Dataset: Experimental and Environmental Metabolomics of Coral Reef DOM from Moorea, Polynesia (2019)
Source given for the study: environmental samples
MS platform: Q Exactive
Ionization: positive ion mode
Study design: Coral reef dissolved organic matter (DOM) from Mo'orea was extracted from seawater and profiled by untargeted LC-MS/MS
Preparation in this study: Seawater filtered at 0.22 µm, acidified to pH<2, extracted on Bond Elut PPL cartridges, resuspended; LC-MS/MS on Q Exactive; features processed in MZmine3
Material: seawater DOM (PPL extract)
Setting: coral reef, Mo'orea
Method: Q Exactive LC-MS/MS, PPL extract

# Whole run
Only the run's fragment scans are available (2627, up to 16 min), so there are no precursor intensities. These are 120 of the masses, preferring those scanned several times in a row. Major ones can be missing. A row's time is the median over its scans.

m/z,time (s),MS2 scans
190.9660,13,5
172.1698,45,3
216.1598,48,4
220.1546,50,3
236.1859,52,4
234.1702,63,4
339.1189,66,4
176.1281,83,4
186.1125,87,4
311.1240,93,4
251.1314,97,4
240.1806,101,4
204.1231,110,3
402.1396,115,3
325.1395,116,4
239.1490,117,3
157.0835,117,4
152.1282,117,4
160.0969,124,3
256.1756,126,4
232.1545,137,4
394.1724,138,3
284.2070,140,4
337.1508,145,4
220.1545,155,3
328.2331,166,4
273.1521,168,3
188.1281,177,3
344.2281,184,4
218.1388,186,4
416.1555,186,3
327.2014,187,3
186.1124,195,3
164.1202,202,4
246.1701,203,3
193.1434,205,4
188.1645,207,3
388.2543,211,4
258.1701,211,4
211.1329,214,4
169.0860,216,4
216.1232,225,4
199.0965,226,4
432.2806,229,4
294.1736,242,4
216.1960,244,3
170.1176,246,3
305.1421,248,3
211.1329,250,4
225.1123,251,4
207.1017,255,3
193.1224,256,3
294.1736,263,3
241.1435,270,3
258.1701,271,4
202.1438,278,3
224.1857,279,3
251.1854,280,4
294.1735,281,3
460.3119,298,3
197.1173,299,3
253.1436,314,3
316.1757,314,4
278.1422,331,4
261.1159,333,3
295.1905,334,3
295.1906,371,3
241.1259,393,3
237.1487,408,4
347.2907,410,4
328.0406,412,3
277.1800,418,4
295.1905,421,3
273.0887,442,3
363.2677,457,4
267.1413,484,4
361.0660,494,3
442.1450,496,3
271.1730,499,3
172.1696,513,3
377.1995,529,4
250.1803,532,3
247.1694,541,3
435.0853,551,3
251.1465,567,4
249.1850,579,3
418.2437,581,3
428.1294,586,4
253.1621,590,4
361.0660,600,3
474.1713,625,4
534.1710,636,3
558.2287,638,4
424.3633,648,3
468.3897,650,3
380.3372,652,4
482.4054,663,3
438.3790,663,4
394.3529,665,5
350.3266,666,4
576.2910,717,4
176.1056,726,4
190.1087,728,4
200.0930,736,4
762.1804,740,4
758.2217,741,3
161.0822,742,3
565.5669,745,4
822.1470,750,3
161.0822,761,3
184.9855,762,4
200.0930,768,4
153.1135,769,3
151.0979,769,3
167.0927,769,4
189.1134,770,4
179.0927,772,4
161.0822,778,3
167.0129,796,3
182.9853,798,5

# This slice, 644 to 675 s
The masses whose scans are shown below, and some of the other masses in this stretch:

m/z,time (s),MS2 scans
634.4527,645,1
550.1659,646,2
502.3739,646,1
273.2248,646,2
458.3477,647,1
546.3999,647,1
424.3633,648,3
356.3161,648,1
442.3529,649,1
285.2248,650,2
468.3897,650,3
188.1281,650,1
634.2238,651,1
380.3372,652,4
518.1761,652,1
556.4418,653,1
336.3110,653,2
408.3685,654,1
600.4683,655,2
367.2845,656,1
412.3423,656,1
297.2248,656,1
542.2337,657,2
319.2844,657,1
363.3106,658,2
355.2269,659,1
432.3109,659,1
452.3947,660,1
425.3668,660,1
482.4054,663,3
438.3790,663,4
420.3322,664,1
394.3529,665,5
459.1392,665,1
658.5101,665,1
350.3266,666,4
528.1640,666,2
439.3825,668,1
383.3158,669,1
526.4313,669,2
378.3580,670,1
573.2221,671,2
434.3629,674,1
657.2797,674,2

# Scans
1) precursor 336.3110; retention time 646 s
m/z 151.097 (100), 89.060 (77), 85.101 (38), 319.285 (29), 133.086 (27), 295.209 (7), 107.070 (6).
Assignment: [M+NH4]+ of C18H38O4; probably Triethylene Glycol Monododecyl Ether, CCCCCCCCCCCCOCCOCCOCCO or a near isomer. Likely class: Organooxygen compounds.
Fragment ions:
85.101 C6H13+
107.070 C4H11O3+
151.097 C6H15O4+
319.285 C18H39O4+ loss of NH3

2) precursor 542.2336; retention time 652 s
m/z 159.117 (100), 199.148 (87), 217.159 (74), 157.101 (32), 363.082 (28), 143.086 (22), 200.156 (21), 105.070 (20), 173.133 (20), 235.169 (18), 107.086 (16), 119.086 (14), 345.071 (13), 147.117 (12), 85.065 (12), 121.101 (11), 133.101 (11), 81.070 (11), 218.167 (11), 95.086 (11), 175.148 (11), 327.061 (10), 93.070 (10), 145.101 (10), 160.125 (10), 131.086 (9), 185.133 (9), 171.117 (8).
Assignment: Low-mass fragments fit 173.133 C13H17+, 171.117 C13H15+, 159.117 C12H15+, 157.101 C12H13+, 147.117 C11H15+, 145.101 C11H13+, 143.086 C11H11+, 133.101 C10H13+, 131.086 C10H11+, 119.086 C9H11+, 107.086 C8H11+, 105.070 C8H9+, 95.086 C7H11+, 93.070 C7H9+, 85.065 C5H9O+, 81.070 C6H9+. Tentative formulas, best first: C36H32NO4+, score 0.26.

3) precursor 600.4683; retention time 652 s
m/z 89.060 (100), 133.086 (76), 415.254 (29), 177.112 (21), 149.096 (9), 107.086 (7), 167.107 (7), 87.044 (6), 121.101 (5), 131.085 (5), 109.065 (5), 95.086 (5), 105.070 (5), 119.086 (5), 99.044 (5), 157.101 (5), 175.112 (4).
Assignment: [M+NH4]+ of C30H62O10; probably Polidocanol, CCCCCCCCCCCCOCCOCCOCCOCCOCCOCCOCCOCCOCCO or a near isomer. Likely class: Organooxygen compounds.
Fragment ions:
87.044 C4H7O2+
89.060 C4H9O2+
95.086 C7H11+
99.044 C5H7O2+
105.070 C8H9+
107.086 C8H11+
109.065 C7H9O+
119.086 C9H11+
131.085 C10H11+
133.086 C6H13O3+
149.096 C10H13O+
157.101 C12H13+
167.107 C10H15O2+
175.112 C12H15O+
177.112 C8H17O4+
415.254 C18H39O10+

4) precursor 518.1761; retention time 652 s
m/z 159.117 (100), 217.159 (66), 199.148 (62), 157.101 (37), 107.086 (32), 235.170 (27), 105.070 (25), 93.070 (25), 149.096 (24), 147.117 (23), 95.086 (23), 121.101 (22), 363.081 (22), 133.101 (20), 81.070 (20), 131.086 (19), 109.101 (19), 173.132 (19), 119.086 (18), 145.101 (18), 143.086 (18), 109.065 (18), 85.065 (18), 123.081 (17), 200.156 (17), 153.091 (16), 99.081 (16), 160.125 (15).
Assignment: Low-mass fragments fit 173.132 C13H17+, 159.117 C12H15+, 157.101 C12H13+, 153.091 C9H13O2+, 149.096 C10H13O+, 147.117 C11H15+, 145.101 C11H13+, 143.086 C11H11+, 133.101 C10H13+, 131.086 C10H11+, 119.086 C9H11+, 109.101 C8H13+, 109.065 C7H9O+, 107.086 C8H11+, 105.070 C8H9+, 99.081 C6H11O+, 95.086 C7H11+, 93.070 C7H9+, 85.065 C5H9O+, 81.070 C6H9+.

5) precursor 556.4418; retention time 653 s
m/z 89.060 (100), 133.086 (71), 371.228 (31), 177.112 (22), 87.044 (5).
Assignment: [M+NH4]+ of C28H58O9; probably Octaethylene glycol monododecyl ether, CCCCCCCCCCCCOCCOCCOCCOCCOCCOCCOCCOCCO or a near isomer. Likely class: Organooxygen compounds.
Fragment ions:
87.044 C4H7O2+
89.060 C4H9O2+
133.086 C6H13O3+
177.112 C8H17O4+
371.228 C16H35O9+

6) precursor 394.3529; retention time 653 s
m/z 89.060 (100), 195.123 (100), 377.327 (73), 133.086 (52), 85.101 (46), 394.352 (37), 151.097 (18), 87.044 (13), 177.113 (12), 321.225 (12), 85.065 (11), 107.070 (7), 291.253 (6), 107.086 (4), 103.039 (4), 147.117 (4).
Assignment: Likely formula C21H44O5 ([M+NH4]+, ion C21H48NO5+). Likely class: Organooxygen compounds.
Fragment ions:
85.065 C5H9O+
85.101 C6H13+
87.044 C4H7O2+
103.039 C4H7O3+
107.070 C4H11O3+
107.086 C8H11+
147.117 C11H15+
151.097 C6H15O4+
195.123 C8H19O5+
291.253 C16H35O4+
377.327 C21H45O5+ loss of NH3
394.352 C21H48NO5+ (precursor)
Structure candidates for C21H44O5 [M+NH4]+, most likely first:
2-[2-[2-(2-tridecoxyethoxy)ethoxy]ethoxy]ethanol, CCCCCCCCCCCCCOCCOCCOCCOCCO (0.13)
2-[2-[2-(2-tridecan-7-yloxyethoxy)ethoxy]ethoxy]ethanol, CCCCCCC(CCCCCC)OCCOCCOCCOCCO (0.06)
CCCCCCCCCCCC(C)OCCOCCOCCOCCO (in silico) (0.04)
not listed (0.77)

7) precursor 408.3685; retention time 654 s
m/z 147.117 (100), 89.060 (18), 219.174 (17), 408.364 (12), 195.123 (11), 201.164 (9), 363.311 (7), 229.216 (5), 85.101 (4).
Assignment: Tentative composition C22H50NO5+.
Fragment ions:
85.101 C6H13+
147.117 C11H15+
195.123 C8H19O5+
201.164 C15H21+
219.174 C15H23O+
363.311 C20H43O5+ loss of C2H7N
408.364 C22H50NO5+ (precursor)
Structure candidates for C22H46O5 [M+NH4]+, most likely first:
2-[2-[2-(2-tetradecoxyethoxy)ethoxy]ethoxy]ethanol, CCCCCCCCCCCCCCOCCOCCOCCOCCO (0.27)
not listed (0.73)

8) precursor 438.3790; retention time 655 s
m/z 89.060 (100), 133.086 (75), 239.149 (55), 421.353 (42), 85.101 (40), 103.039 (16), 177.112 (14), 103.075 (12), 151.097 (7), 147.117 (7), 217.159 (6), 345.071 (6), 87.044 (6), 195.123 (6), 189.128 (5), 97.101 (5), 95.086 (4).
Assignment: Likely formula C23H48O6 ([M+NH4]+, ion C23H52NO6+). Likely class: Organooxygen compounds.
Fragment ions:
85.101 C6H13+
87.044 C4H7O2+
95.086 C7H11+
97.101 C7H13+
103.039 C4H7O3+
103.075 C5H11O2+
147.117 C11H15+
151.097 C6H15O4+
189.128 C13H17O+
195.123 C8H19O5+
217.159 C15H21O+
239.149 C10H23O6+
421.353 C23H49O6+ loss of NH3

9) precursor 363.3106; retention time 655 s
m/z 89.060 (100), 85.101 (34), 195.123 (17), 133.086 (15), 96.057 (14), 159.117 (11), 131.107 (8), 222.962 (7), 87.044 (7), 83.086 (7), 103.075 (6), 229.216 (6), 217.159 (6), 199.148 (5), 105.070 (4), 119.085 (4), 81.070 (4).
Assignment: Tentatively 3,6,9,12-Tetraoxatetracosan-1-ol, CCCCCCCCCCCCOCCOCCOCCOCCO or a related isomer (C20H42O5, [M+H]+). Likely class: Organooxygen compounds.
Fragment ions:
81.070 C6H9+
83.086 C6H11+
85.101 C6H13+
87.044 C4H7O2+
103.075 C5H11O2+
105.070 C8H9+
119.085 C9H11+
131.107 C7H15O2+
159.117 C12H15+
195.123 C8H19O5+
229.216 C14H29O2+
Structure candidates for C20H42O5 [M+H]+, most likely first:
3,6,9,12-Tetraoxatetracosan-1-ol, CCCCCCCCCCCCOCCOCCOCCOCCO (0.29)
2-[2-[2-[2-(3-methylundecoxy)ethoxy]ethoxy]ethoxy]ethanol, CCCCCCCCC(C)CCOCCOCCOCCOCCO (0.03)
not listed (0.68)

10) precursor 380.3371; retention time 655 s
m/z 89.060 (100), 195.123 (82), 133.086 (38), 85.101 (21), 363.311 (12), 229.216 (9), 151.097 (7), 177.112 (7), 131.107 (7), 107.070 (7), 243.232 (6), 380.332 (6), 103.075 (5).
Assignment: [M+NH4]+ of C20H42O5; probably 3,6,9,12-Tetraoxatetracosan-1-ol, CCCCCCCCCCCCOCCOCCOCCOCCO or a near isomer. Likely class: Organooxygen compounds.
Fragment ions:
85.101 C6H13+
103.075 C5H11O2+
107.070 C4H11O3+
131.107 C7H15O2+
151.097 C6H15O4+
195.123 C8H19O5+
363.311 C20H43O5+ loss of NH3

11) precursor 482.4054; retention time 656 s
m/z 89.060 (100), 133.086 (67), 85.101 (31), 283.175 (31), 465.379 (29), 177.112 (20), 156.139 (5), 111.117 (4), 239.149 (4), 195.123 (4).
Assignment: Likely formula C25H52O7 ([M+NH4]+, ion C25H56NO7+). Likely class: Organooxygen compounds.
Fragment ions:
85.101 C6H13+
111.117 C8H15+
156.139 C9H18NO+
195.123 C8H19O5+
239.149 C10H23O6+
283.175 C12H27O7+
465.379 C25H53O7+ loss of NH3

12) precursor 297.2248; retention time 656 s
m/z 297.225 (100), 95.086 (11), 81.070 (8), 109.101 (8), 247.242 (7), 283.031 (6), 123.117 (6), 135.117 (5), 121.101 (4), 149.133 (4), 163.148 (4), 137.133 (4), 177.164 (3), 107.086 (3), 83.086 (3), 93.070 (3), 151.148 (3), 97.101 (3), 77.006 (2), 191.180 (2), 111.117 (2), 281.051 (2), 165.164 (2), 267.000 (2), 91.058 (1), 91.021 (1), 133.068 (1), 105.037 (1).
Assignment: Low-mass fragments fit 165.164 C12H21+, 163.148 C12H19+, 151.148 C11H19+, 149.133 C11H17+, 137.133 C10H17+, 135.117 C10H15+, 123.117 C9H15+, 111.117 C8H15+, 109.101 C8H13+, 107.086 C8H11+, 97.101 C7H13+, 95.086 C7H11+, 93.070 C7H9+, 83.086 C6H11+, 81.070 C6H9+. Tentative formulas, best first: C18H33OS+, score 0.40.

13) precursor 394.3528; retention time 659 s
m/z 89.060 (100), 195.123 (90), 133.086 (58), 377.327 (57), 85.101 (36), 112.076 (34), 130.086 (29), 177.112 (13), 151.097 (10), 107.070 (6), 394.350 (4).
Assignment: The ion is C21H48NO5+. Likely class: Organooxygen compounds.
Fragment ions:
85.101 C6H13+
107.070 C4H11O3+
151.097 C6H15O4+
195.123 C8H19O5+
377.327 C21H45O5+ loss of NH3
394.350 C21H48NO5+ (precursor)

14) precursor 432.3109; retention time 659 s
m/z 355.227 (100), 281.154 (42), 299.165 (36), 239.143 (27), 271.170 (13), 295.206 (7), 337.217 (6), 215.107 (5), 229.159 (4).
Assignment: Likely formula C26H38O4 ([M+NH4]+, ion C26H42NO4+).
Fragment ions:
215.107 C14H15O2+
229.159 C16H21O+
271.170 C18H23O2+
337.217 C23H29O2+
355.227 C23H31O3+

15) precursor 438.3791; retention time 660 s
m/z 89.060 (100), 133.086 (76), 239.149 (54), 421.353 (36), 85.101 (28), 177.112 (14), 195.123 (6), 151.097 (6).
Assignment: Likely formula C23H48O6 ([M+NH4]+, ion C23H52NO6+). Likely class: Organooxygen compounds.
Fragment ions:
85.101 C6H13+
151.097 C6H15O4+
195.123 C8H19O5+
239.149 C10H23O6+
421.353 C23H49O6+ loss of NH3

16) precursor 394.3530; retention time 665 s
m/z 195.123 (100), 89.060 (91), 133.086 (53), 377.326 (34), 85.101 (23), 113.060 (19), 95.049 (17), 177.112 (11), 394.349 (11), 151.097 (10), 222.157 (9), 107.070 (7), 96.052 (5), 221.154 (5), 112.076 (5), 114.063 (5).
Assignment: Likely formula C21H44O5 ([M+NH4]+, ion C21H48NO5+). Likely class: Organooxygen compounds.
Fragment ions:
85.101 C6H13+
95.049 C6H7O+
107.070 C4H11O3+
113.060 C6H9O2+
151.097 C6H15O4+
195.123 C8H19O5+
377.326 C21H45O5+ loss of NH3
394.349 C21H48NO5+ (precursor)
Structure candidates for C21H44O5 [M+NH4]+, most likely first:
2-[2-[2-(2-tridecoxyethoxy)ethoxy]ethoxy]ethanol, CCCCCCCCCCCCCOCCOCCOCCOCCO (0.13)
2-[2-[2-(2-tridecan-7-yloxyethoxy)ethoxy]ethoxy]ethanol, CCCCCCC(CCCCCC)OCCOCCOCCOCCO (0.06)
CCCCCCCCCCCC(C)OCCOCCOCCOCCO (in silico) (0.04)
not listed (0.77)

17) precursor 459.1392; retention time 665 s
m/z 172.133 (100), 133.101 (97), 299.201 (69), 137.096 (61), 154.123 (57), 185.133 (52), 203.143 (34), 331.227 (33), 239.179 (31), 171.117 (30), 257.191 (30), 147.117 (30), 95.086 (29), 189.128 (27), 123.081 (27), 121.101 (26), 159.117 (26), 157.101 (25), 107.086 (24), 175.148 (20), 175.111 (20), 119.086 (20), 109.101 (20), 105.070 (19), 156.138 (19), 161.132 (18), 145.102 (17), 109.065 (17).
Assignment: Low-mass fragments fit 172.133 C9H18NO2+, 171.117 C13H15+, 161.132 C12H17+, 159.117 C12H15+, 157.101 C12H13+, 154.123 C9H16NO+, 147.117 C11H15+, 145.102 C11H13+, 137.096 C9H13O+, 133.101 C10H13+, 119.086 C9H11+, 109.101 C8H13+, 107.086 C8H11+, 105.070 C8H9+, 95.086 C7H11+. Tentative formulas, best first: C22H28BrN4O2+, score 0.34.

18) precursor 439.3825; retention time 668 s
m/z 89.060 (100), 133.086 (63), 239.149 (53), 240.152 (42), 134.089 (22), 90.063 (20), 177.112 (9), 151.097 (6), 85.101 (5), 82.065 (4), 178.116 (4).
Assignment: Tentatively 2-[2-[2-[2-(2-tridecoxyethoxy)ethoxy]ethoxy]ethoxy]ethanol, CCCCCCCCCCCCCOCCOCCOCCOCCOCCO or a related isomer (C23H48O6, [M+NH4]+). Likely class: Organooxygen compounds. The selected precursor is its M+1 isotope peak.

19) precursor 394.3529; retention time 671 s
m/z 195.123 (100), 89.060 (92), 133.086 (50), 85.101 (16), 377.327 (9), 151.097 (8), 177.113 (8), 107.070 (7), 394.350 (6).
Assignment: Likely formula C21H44O5 ([M+NH4]+, ion C21H48NO5+). Likely class: Organooxygen compounds.
Fragment ions:
85.101 C6H13+
107.070 C4H11O3+
151.097 C6H15O4+
195.123 C8H19O5+
377.327 C21H45O5+ loss of NH3
394.350 C21H48NO5+ (precursor)
Structure candidates for C21H44O5 [M+NH4]+, most likely first:
2-[2-[2-(2-tridecoxyethoxy)ethoxy]ethoxy]ethanol, CCCCCCCCCCCCCOCCOCCOCCOCCO (0.13)
2-[2-[2-(2-tridecan-7-yloxyethoxy)ethoxy]ethoxy]ethanol, CCCCCCC(CCCCCC)OCCOCCOCCOCCO (0.06)
CCCCCCCCCCCC(C)OCCOCCOCCOCCO (in silico) (0.04)
not listed (0.77)

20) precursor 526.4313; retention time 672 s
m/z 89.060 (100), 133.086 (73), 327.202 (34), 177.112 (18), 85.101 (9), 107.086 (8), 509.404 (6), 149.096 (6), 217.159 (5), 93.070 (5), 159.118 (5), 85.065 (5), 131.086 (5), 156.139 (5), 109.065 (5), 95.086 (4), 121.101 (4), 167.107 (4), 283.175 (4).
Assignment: Likely formula C27H56O8 ([M+NH4]+, ion C27H60NO8+). Likely class: Organooxygen compounds.
Fragment ions:
85.065 C5H9O+
85.101 C6H13+
93.070 C7H9+
95.086 C7H11+
107.086 C8H11+
109.065 C7H9O+
131.086 C10H11+
149.096 C10H13O+
156.139 C9H18NO+
159.118 C12H15+
167.107 C10H15O2+
217.159 C15H21O+
283.175 C12H27O7+
327.202 C14H31O8+
509.404 C27H57O8+ loss of NH3
Structure candidates for C27H56O8 [M+NH4]+, most likely first:
CCCCCCCCCCCCCOCCOCCOCCOCCOCCOCCOCCO (0.19)
CCCCCCCCCCCC(C)OCCOCCOCCOCCOCCOCCOCCO (in silico) (0.10)
not listed (0.71)

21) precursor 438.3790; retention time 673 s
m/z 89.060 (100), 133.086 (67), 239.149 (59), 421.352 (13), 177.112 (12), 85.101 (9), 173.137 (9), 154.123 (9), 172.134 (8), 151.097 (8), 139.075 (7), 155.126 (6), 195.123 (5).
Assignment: Likely formula C23H48O6 ([M+NH4]+, ion C23H52NO6+). Likely class: Organooxygen compounds.
Fragment ions:
85.101 C6H13+
139.075 C8H11O2+
151.097 C6H15O4+
154.123 C9H16NO+
172.134 C9H18NO2+
195.123 C8H19O5+
239.149 C10H23O6+
421.352 C23H49O6+ loss of NH3

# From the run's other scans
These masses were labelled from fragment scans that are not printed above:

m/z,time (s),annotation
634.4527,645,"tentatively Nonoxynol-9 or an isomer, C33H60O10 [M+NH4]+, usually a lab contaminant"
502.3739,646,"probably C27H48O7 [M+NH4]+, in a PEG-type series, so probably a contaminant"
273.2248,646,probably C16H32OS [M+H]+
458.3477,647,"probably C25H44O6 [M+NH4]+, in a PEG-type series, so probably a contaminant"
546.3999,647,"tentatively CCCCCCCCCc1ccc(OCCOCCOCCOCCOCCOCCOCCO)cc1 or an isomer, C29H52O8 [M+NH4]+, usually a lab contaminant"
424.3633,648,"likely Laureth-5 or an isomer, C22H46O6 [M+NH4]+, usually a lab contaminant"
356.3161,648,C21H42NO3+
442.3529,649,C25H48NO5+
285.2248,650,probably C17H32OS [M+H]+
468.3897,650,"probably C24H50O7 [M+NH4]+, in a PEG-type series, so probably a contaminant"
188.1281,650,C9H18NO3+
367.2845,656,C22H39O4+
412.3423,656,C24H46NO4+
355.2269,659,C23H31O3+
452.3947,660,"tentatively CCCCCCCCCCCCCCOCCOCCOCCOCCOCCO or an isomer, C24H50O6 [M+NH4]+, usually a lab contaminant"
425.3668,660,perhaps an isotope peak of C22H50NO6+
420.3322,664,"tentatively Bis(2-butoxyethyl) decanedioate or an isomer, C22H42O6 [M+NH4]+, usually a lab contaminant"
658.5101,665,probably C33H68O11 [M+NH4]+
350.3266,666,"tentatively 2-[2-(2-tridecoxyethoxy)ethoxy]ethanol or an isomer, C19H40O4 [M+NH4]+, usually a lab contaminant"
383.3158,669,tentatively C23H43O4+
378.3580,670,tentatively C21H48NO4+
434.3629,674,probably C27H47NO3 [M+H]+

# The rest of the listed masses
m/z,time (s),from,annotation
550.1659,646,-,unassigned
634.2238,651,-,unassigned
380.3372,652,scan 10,"likely 3,6,9,12-Tetraoxatetracosan-1-ol or an isomer, C20H42O5 [M+NH4]+, usually a lab contaminant"
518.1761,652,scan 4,unassigned
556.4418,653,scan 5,"likely Octaethylene glycol monododecyl ether or an isomer, C28H58O9 [M+NH4]+, usually a lab contaminant"
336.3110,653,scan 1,"likely Triethylene Glycol Monododecyl Ether or an isomer, C18H38O4 [M+NH4]+, usually a lab contaminant"
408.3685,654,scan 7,"tentatively C22H50NO5+, in a PEG-type series, so probably a contaminant"
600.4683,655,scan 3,"likely Polidocanol or an isomer, C30H62O10 [M+NH4]+, usually a lab contaminant"
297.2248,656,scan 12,unassigned
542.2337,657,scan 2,unassigned
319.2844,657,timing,"probably [M+H]+ of the molecule that gives 336.3110 (likely Triethylene Glycol Monododecyl Ether or an isomer), usually a lab contaminant"
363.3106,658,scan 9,"tentatively 3,6,9,12-Tetraoxatetracosan-1-ol or an isomer, C20H42O5 [M+H]+, usually a lab contaminant"
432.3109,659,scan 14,probably C26H38O4 [M+NH4]+
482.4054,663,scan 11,"probably C25H52O7 [M+NH4]+, in a PEG-type series, so probably a contaminant"
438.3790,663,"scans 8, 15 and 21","probably C23H48O6 [M+NH4]+, in a PEG-type series, so probably a contaminant"
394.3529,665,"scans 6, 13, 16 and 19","probably C21H44O5 [M+NH4]+, in a PEG-type series, so probably a contaminant"
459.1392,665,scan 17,unassigned
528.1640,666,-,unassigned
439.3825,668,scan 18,perhaps an isotope peak of C23H52NO6+
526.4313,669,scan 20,"probably C27H56O8 [M+NH4]+, in a PEG-type series, so probably a contaminant"
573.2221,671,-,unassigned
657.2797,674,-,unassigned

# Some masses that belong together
- At 653 s, 2 masses probably come from one molecule, likely Triethylene Glycol Monododecyl Ether or an isomer (C18H38O4), usually a lab contaminant: 336.3110 [M+NH4]+ and 319.2844 [M+H]+.